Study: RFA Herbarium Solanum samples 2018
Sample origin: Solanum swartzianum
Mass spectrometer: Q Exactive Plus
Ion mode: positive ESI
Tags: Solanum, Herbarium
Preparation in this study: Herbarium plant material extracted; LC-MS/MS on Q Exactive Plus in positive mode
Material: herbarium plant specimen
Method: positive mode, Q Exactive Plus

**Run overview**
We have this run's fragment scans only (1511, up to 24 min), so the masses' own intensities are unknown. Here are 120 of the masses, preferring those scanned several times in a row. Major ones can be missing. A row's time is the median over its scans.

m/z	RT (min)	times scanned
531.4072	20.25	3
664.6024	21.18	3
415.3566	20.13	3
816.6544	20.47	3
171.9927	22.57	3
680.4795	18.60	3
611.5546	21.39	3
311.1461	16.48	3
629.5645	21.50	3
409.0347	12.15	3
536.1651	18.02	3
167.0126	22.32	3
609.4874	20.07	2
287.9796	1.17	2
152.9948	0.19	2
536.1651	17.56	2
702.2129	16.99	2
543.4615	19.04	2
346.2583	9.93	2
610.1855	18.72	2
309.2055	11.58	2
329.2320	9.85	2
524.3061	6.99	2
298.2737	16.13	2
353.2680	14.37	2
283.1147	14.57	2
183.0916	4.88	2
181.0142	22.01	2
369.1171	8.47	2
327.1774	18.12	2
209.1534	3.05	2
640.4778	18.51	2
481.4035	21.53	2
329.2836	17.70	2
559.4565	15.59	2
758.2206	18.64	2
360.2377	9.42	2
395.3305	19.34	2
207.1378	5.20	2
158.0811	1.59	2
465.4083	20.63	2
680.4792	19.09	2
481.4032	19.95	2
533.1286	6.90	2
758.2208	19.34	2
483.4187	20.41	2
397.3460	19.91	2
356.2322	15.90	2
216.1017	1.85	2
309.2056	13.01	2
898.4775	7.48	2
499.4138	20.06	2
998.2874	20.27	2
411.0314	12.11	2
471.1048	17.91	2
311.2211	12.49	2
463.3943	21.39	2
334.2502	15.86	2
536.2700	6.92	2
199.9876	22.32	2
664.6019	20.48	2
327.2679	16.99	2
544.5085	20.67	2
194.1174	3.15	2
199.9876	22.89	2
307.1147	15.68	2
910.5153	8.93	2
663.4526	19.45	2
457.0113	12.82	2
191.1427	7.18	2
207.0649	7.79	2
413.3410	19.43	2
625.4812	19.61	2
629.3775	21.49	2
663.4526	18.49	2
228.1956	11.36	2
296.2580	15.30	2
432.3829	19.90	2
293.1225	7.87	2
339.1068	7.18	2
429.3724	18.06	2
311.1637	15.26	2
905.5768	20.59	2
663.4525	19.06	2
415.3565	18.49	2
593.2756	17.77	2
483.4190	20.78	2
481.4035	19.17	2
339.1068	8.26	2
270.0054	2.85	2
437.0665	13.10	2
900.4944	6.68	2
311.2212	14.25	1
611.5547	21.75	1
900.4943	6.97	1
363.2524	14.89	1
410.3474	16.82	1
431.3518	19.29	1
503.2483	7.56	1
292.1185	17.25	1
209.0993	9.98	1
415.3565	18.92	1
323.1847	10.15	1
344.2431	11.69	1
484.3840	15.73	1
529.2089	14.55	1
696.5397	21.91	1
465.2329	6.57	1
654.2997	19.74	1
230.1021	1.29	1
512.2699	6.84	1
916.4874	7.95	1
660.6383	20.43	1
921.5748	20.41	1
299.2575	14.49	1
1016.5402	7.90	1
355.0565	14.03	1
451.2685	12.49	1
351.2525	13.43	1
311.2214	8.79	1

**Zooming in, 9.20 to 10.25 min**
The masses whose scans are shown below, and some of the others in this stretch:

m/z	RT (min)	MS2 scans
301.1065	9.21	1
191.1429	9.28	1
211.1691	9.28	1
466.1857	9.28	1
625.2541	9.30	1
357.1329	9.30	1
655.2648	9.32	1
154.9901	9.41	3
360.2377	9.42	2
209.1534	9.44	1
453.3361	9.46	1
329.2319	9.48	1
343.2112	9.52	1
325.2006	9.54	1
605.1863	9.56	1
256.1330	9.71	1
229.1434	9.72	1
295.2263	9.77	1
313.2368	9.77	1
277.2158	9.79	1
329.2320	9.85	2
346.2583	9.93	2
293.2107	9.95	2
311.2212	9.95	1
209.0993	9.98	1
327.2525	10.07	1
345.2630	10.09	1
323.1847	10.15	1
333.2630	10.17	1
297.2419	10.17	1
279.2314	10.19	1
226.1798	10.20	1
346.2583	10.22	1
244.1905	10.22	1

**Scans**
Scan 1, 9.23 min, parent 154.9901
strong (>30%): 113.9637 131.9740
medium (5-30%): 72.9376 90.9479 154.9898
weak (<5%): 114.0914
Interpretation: Likely inorganic or metal-containing ion.

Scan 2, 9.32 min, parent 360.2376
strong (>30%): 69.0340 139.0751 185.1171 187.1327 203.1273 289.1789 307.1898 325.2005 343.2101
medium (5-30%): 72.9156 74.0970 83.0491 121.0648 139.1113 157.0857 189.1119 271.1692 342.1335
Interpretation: C18H34NO6+; most likely C18H30O6 as [M+NH4]+. No structure assigned.
Assigned peaks:
69.0340 C4H5O+
83.0491 C5H7O+
121.0648 C8H9O+
139.0751 C8H11O2+
139.1113 C9H15O+
157.0857 C8H13O3+
185.1171 C10H17O3+
187.1327 C10H19O3+
189.1119 C9H17O4+
203.1273 C10H19O4+
271.1692 C18H23O2+
289.1789 C18H25O3+
307.1898 C18H27O4+
325.2005 C18H29O5+

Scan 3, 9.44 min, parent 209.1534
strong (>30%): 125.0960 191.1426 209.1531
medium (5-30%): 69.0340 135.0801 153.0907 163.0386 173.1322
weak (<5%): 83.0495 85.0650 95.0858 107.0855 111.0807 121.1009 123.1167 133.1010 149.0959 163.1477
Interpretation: C13H21O2+; most likely C13H20O2 as [M+H]+. No structure assigned.
Assigned peaks:
69.0340 C4H5O+
83.0495 C5H7O+
85.0650 C5H9O+
95.0858 C7H11+
107.0855 C8H11+
111.0807 C7H11O+
121.1009 C9H13+
123.1167 C9H15+
125.0960 C8H13O+
133.1010 C10H13+
135.0801 C9H11O+
149.0959 C10H13O+
153.0907 C9H13O2+
163.1477 C12H19+
173.1322 C13H17+
191.1426 C13H19O+
209.1531 C13H21O2+ precursor

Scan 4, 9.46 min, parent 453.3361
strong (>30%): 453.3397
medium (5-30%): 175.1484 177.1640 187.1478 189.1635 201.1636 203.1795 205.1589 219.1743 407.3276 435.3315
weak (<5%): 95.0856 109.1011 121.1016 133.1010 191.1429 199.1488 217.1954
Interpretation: Low-mass fragments fit 133.1010 C10H13+, 109.1011 C8H13+, 95.0856 C7H11+.

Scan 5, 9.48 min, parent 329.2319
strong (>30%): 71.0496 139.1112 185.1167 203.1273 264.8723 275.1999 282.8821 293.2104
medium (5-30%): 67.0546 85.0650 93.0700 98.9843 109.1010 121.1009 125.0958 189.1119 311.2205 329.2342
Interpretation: Composition C18H33O5+; not identified further.
Assigned peaks:
67.0546 C5H7+
71.0496 C4H7O+
85.0650 C5H9O+
93.0700 C7H9+
109.1010 C8H13+
121.1009 C9H13+
125.0958 C8H13O+
139.1112 C9H15O+
185.1167 C10H17O3+
189.1119 C9H17O4+
203.1273 C10H19O4+
275.1999 C18H27O2+
293.2104 C18H29O3+
311.2205 C18H31O4+
329.2342 C18H33O5+ precursor

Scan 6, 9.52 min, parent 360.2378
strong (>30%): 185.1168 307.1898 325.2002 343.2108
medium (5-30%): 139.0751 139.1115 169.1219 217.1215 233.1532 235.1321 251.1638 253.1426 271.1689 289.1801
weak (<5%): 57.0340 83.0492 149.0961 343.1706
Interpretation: Composition C18H34NO6+; not identified further.
Assigned peaks:
57.0340 C3H5O+
83.0492 C5H7O+
139.0751 C8H11O2+
139.1115 C9H15O+
149.0961 C10H13O+
169.1219 C10H17O2+
185.1168 C10H17O3+
233.1532 C15H21O2+
251.1638 C15H23O3+
271.1689 C18H23O2+
289.1801 C18H25O3+
307.1898 C18H27O4+
325.2002 C18H29O5+
343.2108 C18H31O6+

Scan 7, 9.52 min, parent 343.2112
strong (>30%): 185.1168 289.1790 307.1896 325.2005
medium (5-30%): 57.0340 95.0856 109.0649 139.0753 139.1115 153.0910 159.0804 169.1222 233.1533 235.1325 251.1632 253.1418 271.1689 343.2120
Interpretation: Composition C18H31O6+; not identified further.
Assigned peaks:
57.0340 C3H5O+
95.0856 C7H11+
109.0649 C7H9O+
139.0753 C8H11O2+
139.1115 C9H15O+
153.0910 C9H13O2+
159.0804 C11H11O+
169.1222 C10H17O2+
185.1168 C10H17O3+
233.1533 C15H21O2+
251.1632 C15H23O3+
271.1689 C18H23O2+
289.1790 C18H25O3+
307.1896 C18H27O4+
325.2005 C18H29O5+
343.2120 C18H31O6+ precursor

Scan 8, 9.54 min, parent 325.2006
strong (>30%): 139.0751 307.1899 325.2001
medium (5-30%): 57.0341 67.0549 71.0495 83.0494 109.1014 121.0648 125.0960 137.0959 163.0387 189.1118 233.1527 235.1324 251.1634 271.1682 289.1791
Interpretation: Composition C18H29O5+; not identified further.
Assigned peaks:
57.0341 C3H5O+
67.0549 C5H7+
71.0495 C4H7O+
83.0494 C5H7O+
109.1014 C8H13+
121.0648 C8H9O+
125.0960 C8H13O+
137.0959 C9H13O+
139.0751 C8H11O2+
163.0387 C9H7O3+
189.1118 C9H17O4+
233.1527 C15H21O2+
235.1324 C14H19O3+
251.1634 C15H23O3+
271.1682 C18H23O2+
289.1791 C18H25O3+
307.1899 C18H27O4+
325.2001 C18H29O5+ precursor

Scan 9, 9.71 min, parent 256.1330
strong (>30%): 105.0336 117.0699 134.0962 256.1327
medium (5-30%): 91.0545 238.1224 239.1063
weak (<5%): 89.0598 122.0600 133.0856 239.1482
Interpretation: C16H18NO2+; most likely C16H17NO2 as [M+H]+. No structure assigned.
Structure candidates for C16H17NO2 [M+H]+, most likely first:
N-Benzoyl-L-phenylalaninol, O=C(NC(CO)Cc1ccccc1)c1ccccc1, p=42%
other, p=58%
Assigned peaks:
91.0545 C7H7+
105.0336 C7H5O+
117.0699 C9H9+
122.0600 C7H8NO+
134.0962 C9H12N+
238.1224 C16H16NO+
239.1063 C16H15O2+
256.1327 C16H18NO2+ precursor

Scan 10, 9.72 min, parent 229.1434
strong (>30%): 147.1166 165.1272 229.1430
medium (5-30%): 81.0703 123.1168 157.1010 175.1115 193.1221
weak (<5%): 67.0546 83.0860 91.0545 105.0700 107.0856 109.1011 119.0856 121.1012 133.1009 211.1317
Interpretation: C12H20O4, [M+H]+: FA 12:2;O2 or an isomer (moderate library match).
Assigned peaks:
67.0546 C5H7+
81.0703 C6H9+
83.0860 C6H11+
91.0545 C7H7+
105.0700 C8H9+
107.0856 C8H11+
109.1011 C8H13+
119.0856 C9H11+
121.1012 C9H13+
123.1168 C9H15+
133.1009 C10H13+
147.1166 C11H15+
157.1010 C12H13+
165.1272 C11H17O+
175.1115 C12H15O+
193.1221 C12H17O2+
229.1430 C12H21O4+ precursor

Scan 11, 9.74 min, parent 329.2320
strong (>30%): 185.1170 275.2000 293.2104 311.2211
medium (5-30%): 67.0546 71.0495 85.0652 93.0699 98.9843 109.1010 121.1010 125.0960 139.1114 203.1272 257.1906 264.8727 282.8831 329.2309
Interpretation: Composition C18H33O5+; not identified further.
Assigned peaks:
67.0546 C5H7+
71.0495 C4H7O+
85.0652 C5H9O+
93.0699 C7H9+
109.1010 C8H13+
121.1010 C9H13+
125.0960 C8H13O+
139.1114 C9H15O+
185.1170 C10H17O3+
203.1272 C10H19O4+
257.1906 C18H25O+
275.2000 C18H27O2+
293.2104 C18H29O3+
311.2211 C18H31O4+
329.2309 C18H33O5+ precursor

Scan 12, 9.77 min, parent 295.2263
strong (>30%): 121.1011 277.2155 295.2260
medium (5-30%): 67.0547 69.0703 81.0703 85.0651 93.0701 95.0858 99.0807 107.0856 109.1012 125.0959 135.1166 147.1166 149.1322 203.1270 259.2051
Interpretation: Composition C18H31O3+; not identified further.
Assigned peaks:
67.0547 C5H7+
69.0703 C5H9+
81.0703 C6H9+
85.0651 C5H9O+
93.0701 C7H9+
95.0858 C7H11+
99.0807 C6H11O+
107.0856 C8H11+
109.1012 C8H13+
121.1011 C9H13+
125.0959 C8H13O+
135.1166 C10H15+
147.1166 C11H15+
149.1322 C11H17+
259.2051 C18H27O+
277.2155 C18H29O2+
295.2260 C18H31O3+ precursor

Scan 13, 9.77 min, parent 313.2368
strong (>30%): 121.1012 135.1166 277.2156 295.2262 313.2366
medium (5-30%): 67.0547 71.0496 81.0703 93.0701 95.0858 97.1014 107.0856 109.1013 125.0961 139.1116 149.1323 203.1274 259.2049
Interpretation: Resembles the [M+H-H2O]+ spectrum of FA 18:2;O3 (m/z 311.2217); the precursor differs by +H2. That gives C18H33O4+. Probably two more hydrogens (a reduced form); the site is not known. Treat the relationship as a lead only.
Assigned peaks:
67.0547 C5H7+
81.0703 C6H9+
93.0701 C7H9+
95.0858 C7H11+
97.1014 C7H13+
107.0856 C8H11+
109.1013 C8H13+
121.1012 C9H13+
125.0961 C8H13O+
135.1166 C10H15+
139.1116 C9H15O+
149.1323 C11H17+
259.2049 C18H27O+
277.2156 C18H29O2+
295.2262 C18H31O3+
313.2366 C18H33O4+ precursor

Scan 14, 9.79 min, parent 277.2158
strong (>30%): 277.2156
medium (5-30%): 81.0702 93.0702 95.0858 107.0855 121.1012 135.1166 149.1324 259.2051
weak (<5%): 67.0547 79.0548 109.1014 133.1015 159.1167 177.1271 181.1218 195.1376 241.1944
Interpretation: Composition C18H29O2+; not identified further.
Assigned peaks:
67.0547 C5H7+
79.0548 C6H7+
81.0702 C6H9+
93.0702 C7H9+
95.0858 C7H11+
107.0855 C8H11+
109.1014 C8H13+
121.1012 C9H13+
133.1015 C10H13+
135.1166 C10H15+
149.1324 C11H17+
159.1167 C12H15+
177.1271 C12H17O+
181.1218 C11H17O2+
195.1376 C12H19O2+
241.1944 C18H25+
259.2051 C18H27O+
277.2156 C18H29O2+ precursor

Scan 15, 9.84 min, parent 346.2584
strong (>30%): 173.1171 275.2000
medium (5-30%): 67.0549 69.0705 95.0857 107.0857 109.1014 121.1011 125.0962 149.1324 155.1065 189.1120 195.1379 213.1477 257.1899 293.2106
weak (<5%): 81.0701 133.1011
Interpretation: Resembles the [M+NH4]+ spectrum of FA 18:1;O3 (m/z 348.2744); the precursor differs by -H2. So [M+NH4]+ of C18H32O5. The link is tentative.
Assigned peaks:
107.0857 C8H11+
109.1014 C8H13+
121.1011 C9H13+
125.0962 C8H13O+
133.1011 C10H13+
149.1324 C11H17+
155.1065 C9H15O2+
173.1171 C9H17O3+
213.1477 C12H21O3+
257.1899 C18H25O+
275.2000 C18H27O2+
293.2106 C18H29O3+

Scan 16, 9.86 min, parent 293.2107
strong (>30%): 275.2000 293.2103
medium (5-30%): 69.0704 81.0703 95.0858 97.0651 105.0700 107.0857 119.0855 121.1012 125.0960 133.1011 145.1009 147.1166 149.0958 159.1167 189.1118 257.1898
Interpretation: Composition C18H29O3+; not identified further.
Assigned peaks:
69.0704 C5H9+
81.0703 C6H9+
95.0858 C7H11+
97.0651 C6H9O+
105.0700 C8H9+
107.0857 C8H11+
119.0855 C9H11+
121.1012 C9H13+
125.0960 C8H13O+
133.1011 C10H13+
145.1009 C11H13+
147.1166 C11H15+
149.0958 C10H13O+
159.1167 C12H15+
257.1898 C18H25O+
275.2000 C18H27O2+
293.2103 C18H29O3+ precursor

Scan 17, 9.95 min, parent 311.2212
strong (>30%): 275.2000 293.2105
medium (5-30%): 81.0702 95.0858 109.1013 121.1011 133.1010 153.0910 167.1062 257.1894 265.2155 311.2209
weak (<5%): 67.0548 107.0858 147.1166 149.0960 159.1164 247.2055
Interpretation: Comes out with scan 15, and the two masses fit one molecule, C18H32O5, as [M+NH4]+ there and [M+H-H2O]+ here. So this ion is probably C18H31O4+.
Assigned peaks:
67.0548 C5H7+
81.0702 C6H9+
95.0858 C7H11+
107.0858 C8H11+
109.1013 C8H13+
121.1011 C9H13+
133.1010 C10H13+
147.1166 C11H15+
149.0960 C10H13O+
153.0910 C9H13O2+
167.1062 C10H15O2+
247.2055 C17H27O+
257.1894 C18H25O+
265.2155 C17H29O2+
275.2000 C18H27O2+
293.2105 C18H29O3+
311.2209 C18H31O4+ precursor

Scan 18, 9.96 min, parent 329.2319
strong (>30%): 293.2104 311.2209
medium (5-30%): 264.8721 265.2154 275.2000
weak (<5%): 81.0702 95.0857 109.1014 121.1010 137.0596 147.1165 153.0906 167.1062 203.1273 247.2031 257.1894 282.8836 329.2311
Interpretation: Elutes with scan 15, and the two masses fit one molecule, C18H32O5, as [M+NH4]+ there and [M+H]+ here. So this ion is probably C18H33O5+.
Assigned peaks:
257.1894 C18H25O+
265.2154 C17H29O2+
275.2000 C18H27O2+
293.2104 C18H29O3+
311.2209 C18H31O4+
329.2311 C18H33O5+ precursor

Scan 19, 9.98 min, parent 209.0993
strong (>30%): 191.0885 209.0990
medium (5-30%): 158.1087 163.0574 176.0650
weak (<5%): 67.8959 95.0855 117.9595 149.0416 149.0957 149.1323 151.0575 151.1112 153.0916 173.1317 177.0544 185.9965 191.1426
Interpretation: Tentative composition C12H17OS+. The call may need more than this one scan.
Assigned peaks:
95.0855 C7H11+
149.0416 C9H9S+
151.0575 C9H11S+
158.1087 C12H14+•
163.0574 C10H11S+
176.0650 C11H12S+•
191.0885 C12H15S+
209.0990 C12H17OS+ precursor

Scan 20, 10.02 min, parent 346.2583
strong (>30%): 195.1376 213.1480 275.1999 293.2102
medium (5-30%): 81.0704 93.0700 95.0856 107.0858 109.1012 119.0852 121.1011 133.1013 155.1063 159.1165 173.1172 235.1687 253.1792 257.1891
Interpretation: C18H36NO5+; most likely C18H32O5 as [M+NH4]+. No structure assigned.
Assigned peaks:
81.0704 C6H9+
93.0700 C7H9+
95.0856 C7H11+
107.0858 C8H11+
109.1012 C8H13+
119.0852 C9H11+
121.1011 C9H13+
133.1013 C10H13+
155.1063 C9H15O2+
159.1165 C12H15+
173.1172 C9H17O3+
213.1480 C12H21O3+
235.1687 C15H23O2+
253.1792 C15H25O3+
257.1891 C18H25O+
275.1999 C18H27O2+
293.2102 C18H29O3+

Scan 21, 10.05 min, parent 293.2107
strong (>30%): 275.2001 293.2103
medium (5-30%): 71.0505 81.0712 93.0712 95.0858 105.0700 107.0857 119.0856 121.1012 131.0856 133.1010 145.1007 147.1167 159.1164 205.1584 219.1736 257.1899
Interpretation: Composition C18H29O3+; not identified further.
Assigned peaks:
95.0858 C7H11+
105.0700 C8H9+
107.0857 C8H11+
119.0856 C9H11+
121.1012 C9H13+
131.0856 C10H11+
133.1010 C10H13+
145.1007 C11H13+
147.1167 C11H15+
159.1164 C12H15+
205.1584 C14H21O+
219.1736 C15H23O+
257.1899 C18H25O+
275.2001 C18H27O2+
293.2103 C18H29O3+ precursor

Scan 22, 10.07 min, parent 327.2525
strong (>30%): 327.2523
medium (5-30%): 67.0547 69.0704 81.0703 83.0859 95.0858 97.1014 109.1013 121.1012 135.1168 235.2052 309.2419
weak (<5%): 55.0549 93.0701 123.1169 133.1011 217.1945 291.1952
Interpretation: Composition C19H35O4+; not identified further.
Assigned peaks:
55.0549 C4H7+
67.0547 C5H7+
69.0704 C5H9+
81.0703 C6H9+
83.0859 C6H11+
93.0701 C7H9+
95.0858 C7H11+
97.1014 C7H13+
109.1013 C8H13+
121.1012 C9H13+
123.1169 C9H15+
133.1011 C10H13+
135.1168 C10H15+
217.1945 C16H25+
235.2052 C16H27O+
309.2419 C19H33O3+
327.2523 C19H35O4+ precursor

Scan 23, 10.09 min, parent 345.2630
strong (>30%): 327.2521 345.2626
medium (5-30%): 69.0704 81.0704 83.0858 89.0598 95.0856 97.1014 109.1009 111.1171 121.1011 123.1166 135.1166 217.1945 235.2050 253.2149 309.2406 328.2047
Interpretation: Tentatively the lipid MG 16:1;O (C19H36O5, [M+H]+).
Assigned peaks:
69.0704 C5H9+
81.0704 C6H9+
83.0858 C6H11+
95.0856 C7H11+
97.1014 C7H13+
109.1009 C8H13+
111.1171 C8H15+
121.1011 C9H13+
123.1166 C9H15+
135.1166 C10H15+
217.1945 C16H25+
235.2050 C16H27O+
327.2521 C19H35O4+
345.2626 C19H37O5+ precursor

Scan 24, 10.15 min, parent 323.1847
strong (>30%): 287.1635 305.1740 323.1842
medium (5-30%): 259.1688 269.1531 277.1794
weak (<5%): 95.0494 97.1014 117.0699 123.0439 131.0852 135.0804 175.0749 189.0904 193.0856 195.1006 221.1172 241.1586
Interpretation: Composition C18H27O5+; not identified further.
Assigned peaks:
95.0494 C6H7O+
259.1688 C17H23O2+
269.1531 C18H21O2+
277.1794 C17H25O3+
287.1635 C18H23O3+
305.1740 C18H25O4+
323.1842 C18H27O5+ precursor

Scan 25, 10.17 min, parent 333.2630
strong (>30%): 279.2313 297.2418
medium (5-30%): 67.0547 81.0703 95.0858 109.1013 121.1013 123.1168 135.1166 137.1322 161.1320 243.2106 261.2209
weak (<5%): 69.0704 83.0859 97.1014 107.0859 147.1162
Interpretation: C18H37O5+; most likely C18H36O5 as [M+H]+. No structure assigned.
Assigned peaks:
67.0547 C5H7+
81.0703 C6H9+
95.0858 C7H11+
109.1013 C8H13+
121.1013 C9H13+
123.1168 C9H15+
135.1166 C10H15+
137.1322 C10H17+
161.1320 C12H17+
243.2106 C18H27+
261.2209 C18H29O+
279.2313 C18H31O2+
297.2418 C18H33O3+

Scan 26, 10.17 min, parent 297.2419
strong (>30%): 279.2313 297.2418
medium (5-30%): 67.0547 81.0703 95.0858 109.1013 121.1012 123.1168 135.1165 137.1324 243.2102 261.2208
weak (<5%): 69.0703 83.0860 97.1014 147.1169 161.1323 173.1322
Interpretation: Comes out with scan 25, and together they fit one molecule, C18H36O5, as [M+H]+ there and [M+H-2H2O]+ here. So this ion is probably C18H33O3+.
Assigned peaks:
67.0547 C5H7+
69.0703 C5H9+
81.0703 C6H9+
95.0858 C7H11+
109.1013 C8H13+
121.1012 C9H13+
123.1168 C9H15+
135.1165 C10H15+
137.1324 C10H17+
161.1323 C12H17+
243.2102 C18H27+
261.2208 C18H29O+
279.2313 C18H31O2+
297.2418 C18H33O3+ precursor

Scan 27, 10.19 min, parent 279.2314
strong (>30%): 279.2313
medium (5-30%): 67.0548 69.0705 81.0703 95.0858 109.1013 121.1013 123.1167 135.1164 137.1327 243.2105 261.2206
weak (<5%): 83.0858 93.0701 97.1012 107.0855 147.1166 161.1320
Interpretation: Composition C18H31O2+; not identified further.
Assigned peaks:
67.0548 C5H7+
69.0705 C5H9+
81.0703 C6H9+
83.0858 C6H11+
93.0701 C7H9+
95.0858 C7H11+
97.1012 C7H13+
107.0855 C8H11+
109.1013 C8H13+
121.1013 C9H13+
123.1167 C9H15+
135.1164 C10H15+
137.1327 C10H17+
147.1166 C11H15+
161.1320 C12H17+
243.2105 C18H27+
261.2206 C18H29O+
279.2313 C18H31O2+ precursor

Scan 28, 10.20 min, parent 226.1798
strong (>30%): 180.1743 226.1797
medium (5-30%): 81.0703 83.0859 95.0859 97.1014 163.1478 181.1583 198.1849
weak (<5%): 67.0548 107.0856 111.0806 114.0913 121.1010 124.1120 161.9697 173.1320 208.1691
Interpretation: Composition C13H24NO2+; not identified further.
Assigned peaks:
67.0548 C5H7+
81.0703 C6H9+
83.0859 C6H11+
95.0859 C7H11+
97.1014 C7H13+
107.0856 C8H11+
111.0806 C7H11O+
114.0913 C6H12NO+
121.1010 C9H13+
124.1120 C8H14N+
163.1478 C12H19+
173.1320 C13H17+
180.1743 C12H22N+
181.1583 C12H21O+
198.1849 C12H24NO+
208.1691 C13H22NO+
226.1797 C13H24NO2+ precursor

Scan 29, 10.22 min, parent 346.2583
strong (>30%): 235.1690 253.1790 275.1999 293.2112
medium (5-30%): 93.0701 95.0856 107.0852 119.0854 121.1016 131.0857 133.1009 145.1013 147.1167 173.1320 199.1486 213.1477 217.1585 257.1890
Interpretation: C18H36NO5+; most likely C18H32O5 as [M+NH4]+. No structure assigned.
Assigned peaks:
93.0701 C7H9+
95.0856 C7H11+
107.0852 C8H11+
119.0854 C9H11+
121.1016 C9H13+
131.0857 C10H11+
133.1009 C10H13+
145.1013 C11H13+
147.1167 C11H15+
173.1320 C13H17+
199.1486 C15H19+
213.1477 C12H21O3+
217.1585 C15H21O+
235.1690 C15H23O2+
253.1790 C15H25O3+
257.1890 C18H25O+
275.1999 C18H27O2+
293.2112 C18H29O3+

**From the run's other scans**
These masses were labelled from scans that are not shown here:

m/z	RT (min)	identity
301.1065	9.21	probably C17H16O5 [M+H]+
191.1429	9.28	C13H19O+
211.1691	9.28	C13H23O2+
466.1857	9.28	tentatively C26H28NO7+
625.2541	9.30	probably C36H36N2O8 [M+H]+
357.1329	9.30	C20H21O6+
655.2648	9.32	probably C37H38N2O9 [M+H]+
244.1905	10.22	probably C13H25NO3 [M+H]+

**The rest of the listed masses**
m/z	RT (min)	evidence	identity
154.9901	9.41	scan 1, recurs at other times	probably an inorganic or metal-containing ion (perhaps background, or a peak's tail)
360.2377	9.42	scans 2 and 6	probably C18H30O6 [M+NH4]+
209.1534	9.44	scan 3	probably C13H20O2 [M+H]+
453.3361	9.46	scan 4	unlabelled
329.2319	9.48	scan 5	C18H33O5+
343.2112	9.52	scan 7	C18H31O6+
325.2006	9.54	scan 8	C18H29O5+
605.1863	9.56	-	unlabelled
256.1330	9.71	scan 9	probably C16H17NO2 [M+H]+
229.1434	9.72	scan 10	tentatively FA 12:2;O2 or an isomer, C12H20O4 [M+H]+
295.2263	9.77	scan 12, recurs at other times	C18H31O3+ (perhaps background, or a peak's tail)
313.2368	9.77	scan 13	C18H33O4+
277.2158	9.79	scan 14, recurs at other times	C18H29O2+ (perhaps background, or a peak's tail)
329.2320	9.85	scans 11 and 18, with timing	probably [M+H]+ of the molecule that gives 346.2583 (C18H32O5)
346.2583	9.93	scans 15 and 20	probably C18H32O5 [M+NH4]+
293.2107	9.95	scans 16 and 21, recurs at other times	C18H29O3+ (perhaps background, or a peak's tail)
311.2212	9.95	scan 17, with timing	probably [M+H-H2O]+ of the molecule that gives 346.2583 (C18H32O5)
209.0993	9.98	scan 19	tentatively C12H17OS+
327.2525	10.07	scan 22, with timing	probably [M+H-H2O]+ of the molecule that gives 345.2630 (tentatively MG 16:1;O)
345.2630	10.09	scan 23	tentatively MG 16:1;O, C19H36O5 [M+H]+
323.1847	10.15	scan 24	C18H27O5+
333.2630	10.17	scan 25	probably C18H36O5 [M+H]+
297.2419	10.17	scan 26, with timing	probably [M+H-2H2O]+ of the molecule that gives 333.2630 (C18H36O5)
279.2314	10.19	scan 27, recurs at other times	C18H31O2+ (perhaps background, or a peak's tail)
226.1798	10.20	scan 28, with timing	probably [M+H-H2O]+ of the molecule that gives 244.1905 (C13H25NO3)
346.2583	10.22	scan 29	probably C18H32O5 [M+NH4]+

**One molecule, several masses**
- At 9.93 min, 3 masses probably come from one molecule, C18H32O5: 346.2583 [M+NH4]+, 329.2320 [M+H]+ and 311.2212 [M+H-H2O]+.
- At 10.09 min, 2 masses probably come from one molecule, tentatively MG 16:1;O (C19H36O5): 345.2630 [M+H]+ and 327.2525 [M+H-H2O]+.
- At 10.17 min, 2 masses probably come from one molecule, C18H36O5: 333.2630 [M+H]+ and 297.2419 [M+H-2H2O]+.
- At 10.22 min, 2 masses probably come from one molecule, C13H25NO3: 244.1905 [M+H]+ and 226.1798 [M+H-H2O]+.